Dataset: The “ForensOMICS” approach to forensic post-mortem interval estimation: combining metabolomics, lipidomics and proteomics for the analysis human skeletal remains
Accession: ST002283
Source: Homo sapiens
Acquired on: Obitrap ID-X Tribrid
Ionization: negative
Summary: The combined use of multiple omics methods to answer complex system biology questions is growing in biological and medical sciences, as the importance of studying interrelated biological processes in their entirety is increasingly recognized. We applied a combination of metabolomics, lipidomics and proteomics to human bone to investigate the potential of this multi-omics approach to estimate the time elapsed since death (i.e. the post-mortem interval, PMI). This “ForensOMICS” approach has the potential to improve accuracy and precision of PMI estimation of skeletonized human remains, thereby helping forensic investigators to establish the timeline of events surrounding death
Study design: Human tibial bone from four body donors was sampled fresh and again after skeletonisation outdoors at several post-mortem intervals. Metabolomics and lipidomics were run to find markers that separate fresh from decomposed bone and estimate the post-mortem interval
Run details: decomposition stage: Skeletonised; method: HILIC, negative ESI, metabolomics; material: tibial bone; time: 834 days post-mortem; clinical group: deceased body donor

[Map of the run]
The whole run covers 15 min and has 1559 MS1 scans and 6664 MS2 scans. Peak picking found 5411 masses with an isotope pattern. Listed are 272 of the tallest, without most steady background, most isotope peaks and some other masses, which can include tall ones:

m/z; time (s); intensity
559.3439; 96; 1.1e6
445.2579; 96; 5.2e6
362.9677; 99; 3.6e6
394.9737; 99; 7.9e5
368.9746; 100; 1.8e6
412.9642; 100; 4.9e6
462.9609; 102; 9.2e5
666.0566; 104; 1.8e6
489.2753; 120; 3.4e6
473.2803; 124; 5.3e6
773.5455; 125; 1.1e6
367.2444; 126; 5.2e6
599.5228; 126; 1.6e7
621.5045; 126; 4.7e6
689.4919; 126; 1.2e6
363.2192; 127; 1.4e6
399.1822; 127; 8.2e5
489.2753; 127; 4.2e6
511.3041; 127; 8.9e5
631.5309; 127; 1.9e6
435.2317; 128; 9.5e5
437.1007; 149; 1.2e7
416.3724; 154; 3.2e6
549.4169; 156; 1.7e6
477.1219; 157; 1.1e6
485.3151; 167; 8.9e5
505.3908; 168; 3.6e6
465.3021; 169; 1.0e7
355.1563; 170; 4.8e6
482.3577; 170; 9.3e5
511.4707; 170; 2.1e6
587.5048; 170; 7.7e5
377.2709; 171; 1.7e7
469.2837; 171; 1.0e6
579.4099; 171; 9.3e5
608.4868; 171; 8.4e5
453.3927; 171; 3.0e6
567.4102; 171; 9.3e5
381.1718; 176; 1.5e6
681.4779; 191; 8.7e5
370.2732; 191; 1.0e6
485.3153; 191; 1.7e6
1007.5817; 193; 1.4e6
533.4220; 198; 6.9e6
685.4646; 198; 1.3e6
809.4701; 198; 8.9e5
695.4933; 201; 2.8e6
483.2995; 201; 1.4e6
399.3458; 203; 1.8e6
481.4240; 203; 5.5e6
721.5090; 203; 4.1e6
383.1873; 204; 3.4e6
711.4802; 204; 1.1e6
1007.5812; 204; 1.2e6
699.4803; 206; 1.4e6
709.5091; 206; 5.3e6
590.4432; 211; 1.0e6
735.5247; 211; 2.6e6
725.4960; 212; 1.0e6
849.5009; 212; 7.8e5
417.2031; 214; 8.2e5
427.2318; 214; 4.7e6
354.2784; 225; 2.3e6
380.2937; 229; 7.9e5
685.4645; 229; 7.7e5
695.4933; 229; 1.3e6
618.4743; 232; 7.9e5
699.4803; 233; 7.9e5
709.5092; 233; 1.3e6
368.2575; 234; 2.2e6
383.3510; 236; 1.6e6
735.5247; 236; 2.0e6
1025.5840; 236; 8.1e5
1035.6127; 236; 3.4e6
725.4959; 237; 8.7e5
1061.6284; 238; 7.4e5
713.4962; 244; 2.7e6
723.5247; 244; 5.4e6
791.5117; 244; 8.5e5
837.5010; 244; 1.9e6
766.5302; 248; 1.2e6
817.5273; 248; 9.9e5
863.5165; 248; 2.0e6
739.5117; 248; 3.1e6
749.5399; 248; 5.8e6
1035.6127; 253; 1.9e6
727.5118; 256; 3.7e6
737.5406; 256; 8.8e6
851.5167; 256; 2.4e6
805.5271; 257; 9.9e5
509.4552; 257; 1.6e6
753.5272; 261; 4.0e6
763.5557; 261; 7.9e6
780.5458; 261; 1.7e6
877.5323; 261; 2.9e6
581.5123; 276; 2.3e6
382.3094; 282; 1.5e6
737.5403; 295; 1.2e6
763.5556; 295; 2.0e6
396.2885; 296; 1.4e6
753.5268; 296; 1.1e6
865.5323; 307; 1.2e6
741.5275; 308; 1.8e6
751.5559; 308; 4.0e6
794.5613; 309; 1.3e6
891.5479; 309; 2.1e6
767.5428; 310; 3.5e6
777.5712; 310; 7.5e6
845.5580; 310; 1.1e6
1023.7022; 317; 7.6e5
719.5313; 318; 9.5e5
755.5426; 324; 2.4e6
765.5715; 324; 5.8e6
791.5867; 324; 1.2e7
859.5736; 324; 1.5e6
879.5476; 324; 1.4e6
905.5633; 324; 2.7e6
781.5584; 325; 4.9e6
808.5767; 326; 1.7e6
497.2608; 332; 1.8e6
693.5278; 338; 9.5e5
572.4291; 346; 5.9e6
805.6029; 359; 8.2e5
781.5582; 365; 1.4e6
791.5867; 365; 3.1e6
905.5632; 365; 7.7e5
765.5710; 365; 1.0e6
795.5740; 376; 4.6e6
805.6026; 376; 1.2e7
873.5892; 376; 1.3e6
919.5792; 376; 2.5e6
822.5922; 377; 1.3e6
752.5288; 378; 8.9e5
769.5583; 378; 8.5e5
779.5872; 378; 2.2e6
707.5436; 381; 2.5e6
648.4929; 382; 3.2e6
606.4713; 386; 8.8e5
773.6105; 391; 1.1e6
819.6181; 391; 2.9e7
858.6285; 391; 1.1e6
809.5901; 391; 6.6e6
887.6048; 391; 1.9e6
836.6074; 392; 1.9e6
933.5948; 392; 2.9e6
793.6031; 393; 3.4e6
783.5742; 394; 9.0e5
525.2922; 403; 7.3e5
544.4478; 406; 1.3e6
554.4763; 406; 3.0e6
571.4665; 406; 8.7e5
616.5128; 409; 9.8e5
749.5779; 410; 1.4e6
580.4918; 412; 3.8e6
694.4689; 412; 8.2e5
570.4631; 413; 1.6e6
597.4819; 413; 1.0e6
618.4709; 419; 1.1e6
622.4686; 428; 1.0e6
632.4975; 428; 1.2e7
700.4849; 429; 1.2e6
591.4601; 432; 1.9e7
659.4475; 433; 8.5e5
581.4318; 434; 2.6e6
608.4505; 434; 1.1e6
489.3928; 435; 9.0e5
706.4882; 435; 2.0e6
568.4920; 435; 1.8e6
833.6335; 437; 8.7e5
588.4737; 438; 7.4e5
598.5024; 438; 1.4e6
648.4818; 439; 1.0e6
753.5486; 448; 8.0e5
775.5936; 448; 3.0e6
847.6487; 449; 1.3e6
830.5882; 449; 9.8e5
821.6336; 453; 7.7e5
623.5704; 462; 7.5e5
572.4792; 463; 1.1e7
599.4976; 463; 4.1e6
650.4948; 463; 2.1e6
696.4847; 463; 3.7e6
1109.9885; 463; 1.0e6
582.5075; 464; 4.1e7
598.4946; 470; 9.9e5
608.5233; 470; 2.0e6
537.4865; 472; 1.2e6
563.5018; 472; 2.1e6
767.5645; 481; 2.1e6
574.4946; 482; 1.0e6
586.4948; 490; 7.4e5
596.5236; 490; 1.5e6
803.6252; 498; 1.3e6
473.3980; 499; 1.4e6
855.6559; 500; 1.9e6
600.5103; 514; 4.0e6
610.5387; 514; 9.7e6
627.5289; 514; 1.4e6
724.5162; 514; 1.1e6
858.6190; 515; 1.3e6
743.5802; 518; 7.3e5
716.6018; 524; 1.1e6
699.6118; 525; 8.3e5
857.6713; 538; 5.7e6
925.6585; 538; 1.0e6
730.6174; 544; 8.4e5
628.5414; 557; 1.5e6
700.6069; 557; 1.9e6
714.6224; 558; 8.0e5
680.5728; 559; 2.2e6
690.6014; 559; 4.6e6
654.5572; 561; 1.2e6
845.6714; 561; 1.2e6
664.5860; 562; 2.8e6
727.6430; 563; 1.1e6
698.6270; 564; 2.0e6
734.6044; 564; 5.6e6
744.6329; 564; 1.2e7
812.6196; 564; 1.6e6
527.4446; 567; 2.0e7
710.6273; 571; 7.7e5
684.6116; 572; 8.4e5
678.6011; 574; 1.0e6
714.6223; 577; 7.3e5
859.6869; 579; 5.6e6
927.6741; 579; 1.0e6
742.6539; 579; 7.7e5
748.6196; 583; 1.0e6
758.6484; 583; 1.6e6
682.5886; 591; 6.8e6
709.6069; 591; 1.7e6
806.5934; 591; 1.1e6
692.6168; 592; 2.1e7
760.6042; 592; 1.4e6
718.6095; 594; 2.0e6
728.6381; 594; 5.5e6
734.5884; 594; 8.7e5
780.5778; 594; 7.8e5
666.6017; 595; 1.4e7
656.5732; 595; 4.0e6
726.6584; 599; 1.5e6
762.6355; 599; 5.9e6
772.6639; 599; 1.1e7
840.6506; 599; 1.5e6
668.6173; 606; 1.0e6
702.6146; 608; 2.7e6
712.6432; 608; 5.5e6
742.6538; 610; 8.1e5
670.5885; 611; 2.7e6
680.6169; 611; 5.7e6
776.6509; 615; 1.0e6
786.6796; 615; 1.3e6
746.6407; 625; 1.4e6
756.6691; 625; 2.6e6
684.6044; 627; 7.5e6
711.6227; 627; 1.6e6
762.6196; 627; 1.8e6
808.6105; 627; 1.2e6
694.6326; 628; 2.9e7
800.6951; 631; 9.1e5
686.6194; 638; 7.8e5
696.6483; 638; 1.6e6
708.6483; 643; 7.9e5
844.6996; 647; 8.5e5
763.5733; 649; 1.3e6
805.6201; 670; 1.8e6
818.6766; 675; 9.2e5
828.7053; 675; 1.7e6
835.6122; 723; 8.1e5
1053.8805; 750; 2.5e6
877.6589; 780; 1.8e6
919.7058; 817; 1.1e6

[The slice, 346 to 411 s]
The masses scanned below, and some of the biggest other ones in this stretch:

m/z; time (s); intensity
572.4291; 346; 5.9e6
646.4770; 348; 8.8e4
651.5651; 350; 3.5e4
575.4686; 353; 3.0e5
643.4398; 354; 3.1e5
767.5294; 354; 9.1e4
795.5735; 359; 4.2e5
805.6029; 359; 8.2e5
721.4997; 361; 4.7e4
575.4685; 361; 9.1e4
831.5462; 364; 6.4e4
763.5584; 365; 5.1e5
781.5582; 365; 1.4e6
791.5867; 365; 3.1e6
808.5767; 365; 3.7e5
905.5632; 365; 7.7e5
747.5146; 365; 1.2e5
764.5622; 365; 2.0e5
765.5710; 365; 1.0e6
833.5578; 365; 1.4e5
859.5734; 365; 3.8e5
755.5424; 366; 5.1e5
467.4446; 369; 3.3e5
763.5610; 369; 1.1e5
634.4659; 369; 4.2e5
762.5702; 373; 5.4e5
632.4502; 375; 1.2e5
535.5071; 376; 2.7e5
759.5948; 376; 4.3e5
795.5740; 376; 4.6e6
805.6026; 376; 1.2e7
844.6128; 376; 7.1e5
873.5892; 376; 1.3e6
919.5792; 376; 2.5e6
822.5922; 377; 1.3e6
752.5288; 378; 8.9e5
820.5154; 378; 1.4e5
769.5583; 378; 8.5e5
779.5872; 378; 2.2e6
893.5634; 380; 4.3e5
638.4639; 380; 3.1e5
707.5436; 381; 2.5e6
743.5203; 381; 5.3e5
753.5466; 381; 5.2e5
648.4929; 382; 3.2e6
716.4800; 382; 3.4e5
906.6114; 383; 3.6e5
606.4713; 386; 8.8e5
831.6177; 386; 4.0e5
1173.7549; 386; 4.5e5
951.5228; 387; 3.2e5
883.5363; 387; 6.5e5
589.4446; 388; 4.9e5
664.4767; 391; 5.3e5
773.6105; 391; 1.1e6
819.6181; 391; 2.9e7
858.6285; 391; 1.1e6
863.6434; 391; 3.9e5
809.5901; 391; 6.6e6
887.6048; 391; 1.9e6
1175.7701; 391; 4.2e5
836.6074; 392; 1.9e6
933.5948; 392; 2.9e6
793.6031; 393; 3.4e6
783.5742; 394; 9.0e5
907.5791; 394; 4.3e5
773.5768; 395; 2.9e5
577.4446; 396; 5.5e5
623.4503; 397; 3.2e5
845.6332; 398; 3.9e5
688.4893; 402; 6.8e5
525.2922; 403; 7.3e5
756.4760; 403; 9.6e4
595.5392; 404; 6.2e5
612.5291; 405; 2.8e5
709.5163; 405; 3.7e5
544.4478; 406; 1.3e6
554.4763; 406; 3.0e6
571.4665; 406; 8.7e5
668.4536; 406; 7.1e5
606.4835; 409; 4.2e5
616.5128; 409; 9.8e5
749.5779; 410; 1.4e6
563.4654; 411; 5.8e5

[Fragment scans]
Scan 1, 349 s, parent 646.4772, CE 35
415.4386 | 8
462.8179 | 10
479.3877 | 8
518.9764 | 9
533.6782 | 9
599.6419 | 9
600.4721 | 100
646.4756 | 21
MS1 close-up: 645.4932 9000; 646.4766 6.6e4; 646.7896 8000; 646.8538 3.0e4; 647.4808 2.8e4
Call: Tentative formulas, best first: C35H69NO7P-, score 0.46. Mass differences fit CH2O2 to 600.4721.

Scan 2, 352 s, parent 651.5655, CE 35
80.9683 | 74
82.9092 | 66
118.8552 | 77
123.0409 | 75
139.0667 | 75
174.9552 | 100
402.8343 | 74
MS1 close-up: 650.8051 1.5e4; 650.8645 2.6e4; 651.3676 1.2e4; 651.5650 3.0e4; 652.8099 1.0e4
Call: Reads as inorganic or metal-containing ion. (p = 0.65)

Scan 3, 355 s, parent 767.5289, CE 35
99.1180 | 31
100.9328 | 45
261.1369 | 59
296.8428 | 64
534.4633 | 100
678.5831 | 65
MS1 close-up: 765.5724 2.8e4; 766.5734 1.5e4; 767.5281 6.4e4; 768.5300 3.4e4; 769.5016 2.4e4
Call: Best ion formula, uncertain: C40H77N2NaO8P-. Another ion of the same compound would help confirm this. (p = 0.69).
Annotated peaks:
  99.1180 = C7H15-

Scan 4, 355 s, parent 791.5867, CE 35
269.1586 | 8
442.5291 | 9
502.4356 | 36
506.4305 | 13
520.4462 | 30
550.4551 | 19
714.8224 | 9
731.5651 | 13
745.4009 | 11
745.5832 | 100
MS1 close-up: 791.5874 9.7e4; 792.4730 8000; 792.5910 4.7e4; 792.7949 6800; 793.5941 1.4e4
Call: Best ion formula, uncertain: C42H84N2O9P-. A better scan would help confirm this. (p = 0.73).
Annotated peaks:
  502.4356 = C29H61NO3P-
  506.4305 = C28H61NO4P-
  520.4462 = C29H63NO4P-
  550.4551 = C30H65NO5P-
  731.5651 = C40H80N2O7P-
  745.5832 = C41H82N2O7P-

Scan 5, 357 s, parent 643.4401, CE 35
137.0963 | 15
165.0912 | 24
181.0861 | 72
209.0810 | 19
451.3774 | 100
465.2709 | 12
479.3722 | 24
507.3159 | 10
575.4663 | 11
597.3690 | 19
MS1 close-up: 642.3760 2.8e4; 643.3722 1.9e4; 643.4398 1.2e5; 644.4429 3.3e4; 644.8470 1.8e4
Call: Best ion formula, uncertain: C35H63O10-. (p = 0.61).
Annotated peaks:
  137.0963 = C9H13O-
  165.0912 = C10H13O2-
  181.0861 = C10H13O3-
  209.0810 = C11H13O4-
  451.3774 = C28H51O4-
  465.2709 = C22H41O10-
  479.3722 = C29H51O5-
  507.3159 = C25H47O10-

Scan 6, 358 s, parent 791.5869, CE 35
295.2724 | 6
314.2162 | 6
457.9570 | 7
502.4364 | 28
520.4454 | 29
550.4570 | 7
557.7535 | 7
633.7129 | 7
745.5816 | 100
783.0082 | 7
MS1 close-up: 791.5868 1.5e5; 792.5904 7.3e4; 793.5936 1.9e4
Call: Best ion formula, uncertain: C42H84N2O9P-. A better scan would help confirm this. (p = 0.73).
Annotated peaks:
  295.2724 = C18H35N2O-
  502.4364 = C29H61NO3P-
  520.4454 = C29H63NO4P-
  550.4570 = C30H65NO5P-
  745.5816 = C41H82N2O7P-

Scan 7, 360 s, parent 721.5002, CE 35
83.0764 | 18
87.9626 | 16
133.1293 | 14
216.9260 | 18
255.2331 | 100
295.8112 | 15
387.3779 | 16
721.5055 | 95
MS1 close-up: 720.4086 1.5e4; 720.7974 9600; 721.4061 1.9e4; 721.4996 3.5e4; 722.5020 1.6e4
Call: Best ion formula, uncertain: C38H74O10P-.
Annotated peaks:
  255.2331 = C16H31O2-
  721.5055 = C38H74O10P- precursor

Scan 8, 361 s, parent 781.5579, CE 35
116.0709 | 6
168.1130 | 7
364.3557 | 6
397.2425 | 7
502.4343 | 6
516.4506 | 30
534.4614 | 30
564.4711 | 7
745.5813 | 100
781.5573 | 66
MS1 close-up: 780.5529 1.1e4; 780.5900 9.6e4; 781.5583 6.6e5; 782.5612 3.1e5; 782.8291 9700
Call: Appears at about the same time as scan 4, and the two masses fit one molecule, C41H83N2O7P, as [M+HCOO]- there and [M+Cl]- here. Without that clue: Mass differences fit HCl to 745.5813.

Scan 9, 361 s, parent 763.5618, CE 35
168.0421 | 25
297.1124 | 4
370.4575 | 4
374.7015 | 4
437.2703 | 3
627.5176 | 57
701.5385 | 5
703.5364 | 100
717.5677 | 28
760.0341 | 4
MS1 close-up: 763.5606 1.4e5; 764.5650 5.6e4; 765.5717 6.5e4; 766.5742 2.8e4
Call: Best ion formula, uncertain: C40H80N2O9P-. A better scan would help confirm this. (p = 0.76).
Annotated peaks:
  168.0421 = C4H11NO4P-
  703.5364 = C38H76N2O7P-

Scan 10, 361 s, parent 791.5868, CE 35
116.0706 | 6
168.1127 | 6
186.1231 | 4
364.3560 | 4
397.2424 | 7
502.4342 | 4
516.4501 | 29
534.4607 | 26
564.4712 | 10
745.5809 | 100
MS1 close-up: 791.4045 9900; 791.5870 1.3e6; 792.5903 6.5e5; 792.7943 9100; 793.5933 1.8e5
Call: Mass differences fit CH2O2 to 745.5809.

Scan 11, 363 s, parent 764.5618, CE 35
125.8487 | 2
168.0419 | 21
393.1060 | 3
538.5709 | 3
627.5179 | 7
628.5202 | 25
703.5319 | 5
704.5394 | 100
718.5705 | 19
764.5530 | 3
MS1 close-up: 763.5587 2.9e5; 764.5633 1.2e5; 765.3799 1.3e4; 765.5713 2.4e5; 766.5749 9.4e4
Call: Probably SM 34:1;O3, C39H79N2O7P, as [M+HCOO]-. The selected precursor is its M+1 isotope peak. (p = 0.72)

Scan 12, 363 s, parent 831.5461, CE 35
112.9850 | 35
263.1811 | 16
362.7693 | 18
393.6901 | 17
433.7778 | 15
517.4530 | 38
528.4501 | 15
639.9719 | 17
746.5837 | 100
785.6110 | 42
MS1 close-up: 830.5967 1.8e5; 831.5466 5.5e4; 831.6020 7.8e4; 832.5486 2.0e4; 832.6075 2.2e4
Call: Best ion formula, uncertain: C41H81N2NaO11P-. Another ion of the same compound would help confirm this. The spectrum may be mixed.

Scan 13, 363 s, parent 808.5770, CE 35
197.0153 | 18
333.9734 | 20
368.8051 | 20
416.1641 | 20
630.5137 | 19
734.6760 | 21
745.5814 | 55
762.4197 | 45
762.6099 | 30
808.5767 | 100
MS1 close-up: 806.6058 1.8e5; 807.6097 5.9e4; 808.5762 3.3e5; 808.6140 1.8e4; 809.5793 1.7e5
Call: Comes out with scan 4, and the two masses fit one molecule, C41H83N2O7P, as [M+HCOO]- there and [M+NO3]- here. Going by this scan only: Best ion formula, uncertain: C42H82NO13-. Another ion of the same compound would help confirm this.

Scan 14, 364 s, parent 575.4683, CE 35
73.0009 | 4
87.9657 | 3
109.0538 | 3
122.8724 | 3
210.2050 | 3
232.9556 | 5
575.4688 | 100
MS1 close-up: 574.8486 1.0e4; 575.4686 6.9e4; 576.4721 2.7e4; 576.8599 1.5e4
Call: Best ion formula, uncertain: C36H63O5-. Another ion of the same compound would help confirm this.

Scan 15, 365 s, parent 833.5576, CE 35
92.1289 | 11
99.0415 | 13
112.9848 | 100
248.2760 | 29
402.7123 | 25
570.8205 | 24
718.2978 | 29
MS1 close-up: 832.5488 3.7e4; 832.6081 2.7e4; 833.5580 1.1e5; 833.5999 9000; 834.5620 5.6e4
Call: Best ion formula, uncertain: C44H82O12P-. Another ion of the same compound would help confirm this. Much of the strong signal is not assigned to this ion.

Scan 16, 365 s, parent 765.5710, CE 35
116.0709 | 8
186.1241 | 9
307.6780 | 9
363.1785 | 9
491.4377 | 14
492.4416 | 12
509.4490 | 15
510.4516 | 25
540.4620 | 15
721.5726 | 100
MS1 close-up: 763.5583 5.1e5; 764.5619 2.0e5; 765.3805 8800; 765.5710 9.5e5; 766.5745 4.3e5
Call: Best ion formula, uncertain: C40H80N2O9P-. The selected precursor is its M+2 isotope peak.

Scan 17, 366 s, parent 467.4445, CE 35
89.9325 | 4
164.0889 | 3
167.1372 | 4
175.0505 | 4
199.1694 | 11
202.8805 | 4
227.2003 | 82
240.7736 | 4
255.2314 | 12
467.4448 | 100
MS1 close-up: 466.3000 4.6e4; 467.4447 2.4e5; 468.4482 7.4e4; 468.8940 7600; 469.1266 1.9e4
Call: C30H59O3-; most likely C30H60O3 as [M-H]-. No structure assigned. (p = 0.74). Likely class: Fatty Acyls.
Annotated peaks:
  199.1694 = C12H23O2-
  227.2003 = C14H27O2-
  255.2314 = C16H31O2-
  467.4448 = C30H59O3- precursor
Structure candidates for C30H60O3 [M-H]-, most likely first:
  7% 16-hydroxyhexadecyl tetradecanoate, CCCCCCCCCCCCCC(=O)OCCCCCCCCCCCCCCCCO
  4% 2-hydroxyhexadecyl tetradecanoate, CCCCCCCCCCCCCCC(O)COC(=O)CCCCCCCCCCCCC
  89% something else

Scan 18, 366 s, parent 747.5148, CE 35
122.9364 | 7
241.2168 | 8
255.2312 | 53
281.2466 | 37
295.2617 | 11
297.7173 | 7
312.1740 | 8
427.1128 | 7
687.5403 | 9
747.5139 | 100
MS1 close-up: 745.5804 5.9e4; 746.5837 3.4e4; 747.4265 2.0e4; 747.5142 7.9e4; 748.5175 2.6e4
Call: C40H76O10P-; most likely C40H77O10P as [M-H]-. No structure assigned. (p = 0.74).
Annotated peaks:
  241.2168 = C15H29O2-
  255.2312 = C16H31O2-
  281.2466 = C18H33O2-
  295.2617 = C19H35O2-
  747.5139 = C40H76O10P- precursor

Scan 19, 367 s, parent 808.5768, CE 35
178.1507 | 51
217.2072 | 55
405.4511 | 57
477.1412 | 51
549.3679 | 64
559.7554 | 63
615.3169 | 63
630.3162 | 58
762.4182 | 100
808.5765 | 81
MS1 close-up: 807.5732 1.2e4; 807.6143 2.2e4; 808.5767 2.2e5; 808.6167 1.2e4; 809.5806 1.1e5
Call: Appears at about the same time as scan 4, and together they fit one molecule, C41H83N2O7P, as [M+HCOO]- there and [M+NO3]- here. From this scan alone: The ion is C42H82NO13-. Another ion of the same compound would help confirm this. Much of the strong signal is not assigned to this ion.

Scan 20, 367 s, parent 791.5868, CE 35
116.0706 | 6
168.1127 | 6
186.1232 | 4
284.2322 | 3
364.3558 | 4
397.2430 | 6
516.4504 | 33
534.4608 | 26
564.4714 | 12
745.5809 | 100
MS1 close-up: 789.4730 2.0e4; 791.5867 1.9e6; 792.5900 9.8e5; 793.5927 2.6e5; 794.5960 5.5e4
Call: Mass differences fit CH2O2 to 745.5809.

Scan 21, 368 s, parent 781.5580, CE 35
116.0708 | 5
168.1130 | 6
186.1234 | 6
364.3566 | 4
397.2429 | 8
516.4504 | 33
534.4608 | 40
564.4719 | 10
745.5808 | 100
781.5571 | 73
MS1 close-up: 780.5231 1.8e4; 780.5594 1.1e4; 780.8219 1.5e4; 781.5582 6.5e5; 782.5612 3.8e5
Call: This mass peaks at the same time as that of scan 4, and together they fit one molecule, C41H83N2O7P, as [M+HCOO]- there and [M+Cl]- here. From this scan alone: Mass differences fit HCl to 745.5808.

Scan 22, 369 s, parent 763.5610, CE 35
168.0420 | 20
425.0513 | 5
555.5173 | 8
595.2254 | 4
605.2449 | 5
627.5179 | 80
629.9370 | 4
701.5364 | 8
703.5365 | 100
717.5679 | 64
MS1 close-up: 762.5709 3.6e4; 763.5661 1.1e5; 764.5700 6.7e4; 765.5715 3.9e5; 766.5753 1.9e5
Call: Best ion formula, uncertain: C40H80N2O9P-. A better scan would help confirm this.

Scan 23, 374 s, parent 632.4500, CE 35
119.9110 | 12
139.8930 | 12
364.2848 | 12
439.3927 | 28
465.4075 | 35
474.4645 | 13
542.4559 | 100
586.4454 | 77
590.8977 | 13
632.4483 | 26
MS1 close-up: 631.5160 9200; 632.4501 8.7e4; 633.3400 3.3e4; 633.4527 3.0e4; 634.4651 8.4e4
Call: Tentative formulas, best first: C37H62NO7-, score 0.53. Assuming C37H62NO7-: peaks explained: 586.4454 C36H60NO5-, 542.4559 C35H60NO3-, 465.4075 C33H53O-, 439.3927 C31H51O-, 364.2848 C22H38NO3-. Mass differences fit CH2O2 to 586.4454.

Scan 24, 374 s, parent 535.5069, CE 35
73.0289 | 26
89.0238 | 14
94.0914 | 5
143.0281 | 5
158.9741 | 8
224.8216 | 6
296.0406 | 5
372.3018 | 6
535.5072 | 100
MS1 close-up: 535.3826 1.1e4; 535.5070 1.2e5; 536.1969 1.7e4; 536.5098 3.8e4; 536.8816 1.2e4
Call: Best ion formula, uncertain: C35H67O3-. Another ion of the same compound would help confirm this. (p = 0.73).
Annotated peaks:
  73.0289 = C3H5O2-
  89.0238 = C3H5O3-
  535.5072 = C35H67O3- precursor

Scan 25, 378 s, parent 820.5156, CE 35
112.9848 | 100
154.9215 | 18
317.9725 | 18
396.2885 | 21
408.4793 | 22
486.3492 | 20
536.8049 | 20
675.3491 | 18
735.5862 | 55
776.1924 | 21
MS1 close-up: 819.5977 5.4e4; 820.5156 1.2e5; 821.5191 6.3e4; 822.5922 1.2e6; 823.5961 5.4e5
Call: Best ion formula, uncertain: C43H75NNaO12-. Another ion of the same compound would help confirm this. Much of the strong signal is not assigned to this ion.

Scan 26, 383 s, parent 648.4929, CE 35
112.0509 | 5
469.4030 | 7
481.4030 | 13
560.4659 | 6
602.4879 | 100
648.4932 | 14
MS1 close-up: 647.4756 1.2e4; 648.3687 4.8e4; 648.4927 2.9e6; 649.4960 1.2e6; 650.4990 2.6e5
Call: The ion is C37H66N3O6-. (p = 0.99). Likely class: Prenol lipids.
Annotated peaks:
  112.0509 = C4H6N3O-
  602.4879 = C36H64N3O4-
  648.4932 = C37H66N3O6- precursor

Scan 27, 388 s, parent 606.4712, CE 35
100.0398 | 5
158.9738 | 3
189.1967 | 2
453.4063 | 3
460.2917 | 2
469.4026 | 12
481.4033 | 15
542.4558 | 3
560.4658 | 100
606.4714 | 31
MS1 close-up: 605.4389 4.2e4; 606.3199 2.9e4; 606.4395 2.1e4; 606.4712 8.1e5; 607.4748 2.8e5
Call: The ion is C36H64NO6-. (p = 0.98).
Annotated peaks:
  100.0398 = C4H6NO2-
  469.4026 = C32H53O2-
  481.4033 = C33H53O2-
  560.4658 = C35H62NO4-
  606.4714 = C36H64NO6- precursor

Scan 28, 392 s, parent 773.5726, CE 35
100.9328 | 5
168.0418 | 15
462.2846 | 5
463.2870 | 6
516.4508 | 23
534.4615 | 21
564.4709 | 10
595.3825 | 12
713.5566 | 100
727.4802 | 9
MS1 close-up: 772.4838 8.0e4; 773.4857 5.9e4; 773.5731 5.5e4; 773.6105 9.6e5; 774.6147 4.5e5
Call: C42H82N2O8P-; most likely C41H81N2O6P as [M+HCOO]-. No structure assigned. (p = 0.87) Likely class: Sphingolipids. A better scan would help confirm this. The spectrum may be mixed.
Annotated peaks:
  168.0418 = C4H11NO4P-
  516.4508 = C30H63NO3P-
  534.4615 = C30H65NO4P-
  564.4709 = C31H67NO5P-
  713.5566 = C40H78N2O6P-

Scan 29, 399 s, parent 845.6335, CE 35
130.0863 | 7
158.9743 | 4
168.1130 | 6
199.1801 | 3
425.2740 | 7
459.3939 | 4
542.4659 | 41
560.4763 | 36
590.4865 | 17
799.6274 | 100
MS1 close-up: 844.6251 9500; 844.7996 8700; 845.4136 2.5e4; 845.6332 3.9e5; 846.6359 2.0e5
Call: Best ion formula, uncertain: C48H85N4O8-. (p = 0.54).
Annotated peaks:
  130.0863 = C6H12NO2-
  168.1130 = C8H14N3O-
  425.2740 = C21H37N4O5-
  542.4659 = C34H60N3O2-
  799.6274 = C47H83N4O6-

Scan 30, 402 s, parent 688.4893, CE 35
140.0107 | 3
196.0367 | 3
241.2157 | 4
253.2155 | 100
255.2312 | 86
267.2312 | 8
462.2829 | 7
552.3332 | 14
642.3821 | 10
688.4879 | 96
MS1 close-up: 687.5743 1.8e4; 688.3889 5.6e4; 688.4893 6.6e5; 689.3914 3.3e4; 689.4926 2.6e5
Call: The fragments point to phosphatidylethanolamine: PE 16:0_16:1, C37H72NO8P, [M-H]-. Double-bond positions are not determined.
Annotated peaks:
  253.2155 = C16H29O2-
  255.2312 = C16H31O2-
  267.2312 = C17H31O2-
  688.4879 = C37H71NO8P- precursor

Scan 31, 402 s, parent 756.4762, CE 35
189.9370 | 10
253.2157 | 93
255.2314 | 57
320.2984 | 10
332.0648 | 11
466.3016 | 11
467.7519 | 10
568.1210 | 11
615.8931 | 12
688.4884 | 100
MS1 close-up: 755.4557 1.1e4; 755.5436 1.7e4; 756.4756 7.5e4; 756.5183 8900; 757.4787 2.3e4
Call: Elutes with scan 30, and together they fit one molecule, C37H72NO8P, as [M-H]- there and [M-H+HCOONa]- here. The ion is then C38H72NNaO10P-.
Annotated peaks:
  255.2314 = C16H31O2-

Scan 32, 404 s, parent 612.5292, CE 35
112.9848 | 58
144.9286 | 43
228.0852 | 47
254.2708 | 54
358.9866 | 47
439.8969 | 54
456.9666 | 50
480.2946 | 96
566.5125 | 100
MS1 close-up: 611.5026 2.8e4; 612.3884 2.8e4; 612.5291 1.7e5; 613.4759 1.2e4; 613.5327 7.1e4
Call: Reads as inorganic or metal-containing ion. (p = 0.65)

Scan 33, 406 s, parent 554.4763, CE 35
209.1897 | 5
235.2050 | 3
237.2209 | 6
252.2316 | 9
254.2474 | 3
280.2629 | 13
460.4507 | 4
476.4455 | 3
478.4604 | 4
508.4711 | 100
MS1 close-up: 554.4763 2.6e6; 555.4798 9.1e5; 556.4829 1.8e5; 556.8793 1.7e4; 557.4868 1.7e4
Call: The ion is C33H64NO5-. (p = 1.00). Likely class: Sphingolipids.
Annotated peaks:
  209.1897 = C14H25O-
  237.2209 = C16H29O-
  252.2316 = C16H30NO-
  280.2629 = C18H34NO-
  460.4507 = C31H58NO-
  478.4604 = C31H60NO2-
  508.4711 = C32H62NO3-

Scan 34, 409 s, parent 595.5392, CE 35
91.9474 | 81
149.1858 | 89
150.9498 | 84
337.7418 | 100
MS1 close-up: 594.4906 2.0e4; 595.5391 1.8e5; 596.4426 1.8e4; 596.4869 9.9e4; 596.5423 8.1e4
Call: Reads as inorganic or metal-containing ion. (p = 0.65)

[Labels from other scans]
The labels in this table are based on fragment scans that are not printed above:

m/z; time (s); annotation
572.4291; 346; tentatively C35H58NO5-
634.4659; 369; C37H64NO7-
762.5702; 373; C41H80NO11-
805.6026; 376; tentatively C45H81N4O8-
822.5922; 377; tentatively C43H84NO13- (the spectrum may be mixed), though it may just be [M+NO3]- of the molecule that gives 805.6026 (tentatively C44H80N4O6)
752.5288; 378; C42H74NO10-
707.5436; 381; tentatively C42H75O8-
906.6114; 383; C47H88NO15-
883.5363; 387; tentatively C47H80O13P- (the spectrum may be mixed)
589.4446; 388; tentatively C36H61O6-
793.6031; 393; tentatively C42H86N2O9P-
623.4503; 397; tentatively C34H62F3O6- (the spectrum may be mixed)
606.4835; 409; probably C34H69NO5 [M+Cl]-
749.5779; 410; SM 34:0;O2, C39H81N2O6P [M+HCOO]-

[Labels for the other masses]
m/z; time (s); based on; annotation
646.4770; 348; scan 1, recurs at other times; unlabelled (perhaps background, or a peak's tail)
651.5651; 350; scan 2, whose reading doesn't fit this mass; unlabelled
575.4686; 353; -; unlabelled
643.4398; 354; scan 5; tentatively C35H63O10-
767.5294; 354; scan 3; tentatively C40H77N2NaO8P-
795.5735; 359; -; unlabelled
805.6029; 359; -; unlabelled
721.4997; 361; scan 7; tentatively C38H74O10P-
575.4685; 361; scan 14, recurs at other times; tentatively C36H63O5- (perhaps background, or a peak's tail)
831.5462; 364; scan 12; tentatively C41H81N2NaO11P- (the spectrum may be mixed)
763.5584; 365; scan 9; tentatively C40H80N2O9P-
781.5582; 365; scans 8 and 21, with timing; probably [M+Cl]- of the molecule that gives 791.5867 (tentatively C41H83N2O7P)
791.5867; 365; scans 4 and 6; tentatively C42H84N2O9P-, which with 781.5582 and 859.5734 fits [M+HCOO]- of C41H83N2O7P
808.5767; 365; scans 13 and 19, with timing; tentatively C42H82NO13-, though it may just be [M+NO3]- of the molecule that gives 791.5867 (tentatively C41H83N2O7P)
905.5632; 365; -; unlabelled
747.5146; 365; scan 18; probably C40H77O10P [M-H]-
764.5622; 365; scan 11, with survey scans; probably an isotope peak of 763.5584
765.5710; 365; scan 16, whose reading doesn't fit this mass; unlabelled
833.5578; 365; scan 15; tentatively C44H82O12P- (the spectrum may be mixed)
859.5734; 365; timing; probably [M+HCOO+HCOONa]- of the molecule that gives 791.5867 (tentatively C41H83N2O7P)
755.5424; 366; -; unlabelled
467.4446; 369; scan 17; probably C30H60O3 [M-H]-
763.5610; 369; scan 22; tentatively C40H80N2O9P-
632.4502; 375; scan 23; unlabelled
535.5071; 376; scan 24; tentatively C35H67O3-
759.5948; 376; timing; probably [M-H]- of the molecule that gives 805.6026 (tentatively C44H80N4O6)
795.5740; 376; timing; probably [M+Cl]- of the molecule that gives 805.6026 (tentatively C44H80N4O6)
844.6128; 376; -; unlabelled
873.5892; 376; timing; probably [M+HCOO+HCOONa]- of the molecule that gives 805.6026 (tentatively C44H80N4O6)
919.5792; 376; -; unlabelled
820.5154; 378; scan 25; tentatively C43H75NNaO12- (the spectrum may be mixed)
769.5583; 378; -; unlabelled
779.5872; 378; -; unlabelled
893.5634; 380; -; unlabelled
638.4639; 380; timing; probably [M+Cl]- of the molecule that gives 648.4929 (C36H65N3O4)
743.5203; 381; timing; probably [M+Cl]- of the molecule that gives 707.5436 (tentatively C42H76O8)
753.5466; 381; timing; probably [M+HCOO]- of the molecule that gives 707.5436 (tentatively C42H76O8)
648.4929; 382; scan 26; C37H66N3O6-, which with 638.4639 and 716.4800 fits [M+HCOO]- of C36H65N3O4
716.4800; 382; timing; probably [M+HCOO+HCOONa]- of the molecule that gives 648.4929 (C36H65N3O4)
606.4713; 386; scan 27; C36H64NO6-
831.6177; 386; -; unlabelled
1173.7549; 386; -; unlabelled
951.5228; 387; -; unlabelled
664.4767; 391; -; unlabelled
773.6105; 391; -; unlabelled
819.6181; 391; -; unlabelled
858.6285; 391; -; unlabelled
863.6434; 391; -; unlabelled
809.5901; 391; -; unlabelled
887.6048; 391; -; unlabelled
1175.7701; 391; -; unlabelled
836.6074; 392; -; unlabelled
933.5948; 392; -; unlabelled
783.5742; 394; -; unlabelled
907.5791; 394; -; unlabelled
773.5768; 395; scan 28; probably C41H81N2O6P [M+HCOO]- (the spectrum may be mixed)
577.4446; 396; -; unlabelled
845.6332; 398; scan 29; tentatively C48H85N4O8-
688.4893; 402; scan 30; PE 16:0_16:1, C37H72NO8P [M-H]-
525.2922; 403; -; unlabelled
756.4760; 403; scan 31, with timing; probably [M-H+HCOONa]- of the molecule that gives 688.4893 (PE 16:0_16:1)
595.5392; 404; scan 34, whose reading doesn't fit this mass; unlabelled
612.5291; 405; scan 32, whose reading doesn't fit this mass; unlabelled
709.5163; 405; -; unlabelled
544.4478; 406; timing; probably [M+Cl]- of the molecule that gives 554.4763 (C32H63NO3)
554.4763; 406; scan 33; C33H64NO5-, which with 544.4478 and 571.4665 fits [M+HCOO]- of C32H63NO3
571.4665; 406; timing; probably [M+NO3]- of the molecule that gives 554.4763 (C32H63NO3)
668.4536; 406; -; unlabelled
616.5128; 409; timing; probably [M+HCOO]- of the molecule that gives 606.4835 (C34H69NO5)
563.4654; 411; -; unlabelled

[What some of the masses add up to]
- At 365 s, 3 masses probably come from one molecule, C41H83N2O7P: 791.5867 [M+HCOO]-, 781.5582 [M+Cl]- and 859.5734 [M+HCOO+HCOONa]-.
- At 376 s, 4 masses probably come from one molecule, C44H80N4O6: 805.6026 [M+HCOO]-, 759.5948 [M-H]-, 795.5740 [M+Cl]- and 873.5892 [M+HCOO+HCOONa]-.
- At 381 s, 3 masses probably come from one molecule, C42H76O8: 707.5436 [M-H]-, 753.5466 [M+HCOO]- and 743.5203 [M+Cl]-.
- At 382 s, 3 masses probably come from one molecule, C36H65N3O4: 648.4929 [M+HCOO]-, 638.4639 [M+Cl]- and 716.4800 [M+HCOO+HCOONa]-.
- At 402 s, 2 masses probably come from one molecule, PE 16:0_16:1 (C37H72NO8P): 688.4893 [M-H]- and 756.4760 [M-H+HCOONa]-.
- At 406 s, 3 masses probably come from one molecule, C32H63NO3: 554.4763 [M+HCOO]-, 544.4478 [M+Cl]- and 571.4665 [M+NO3]-.
- At 409 s, 2 masses probably come from one molecule, C34H69NO5: 606.4835 [M+Cl]- and 616.5128 [M+HCOO]-.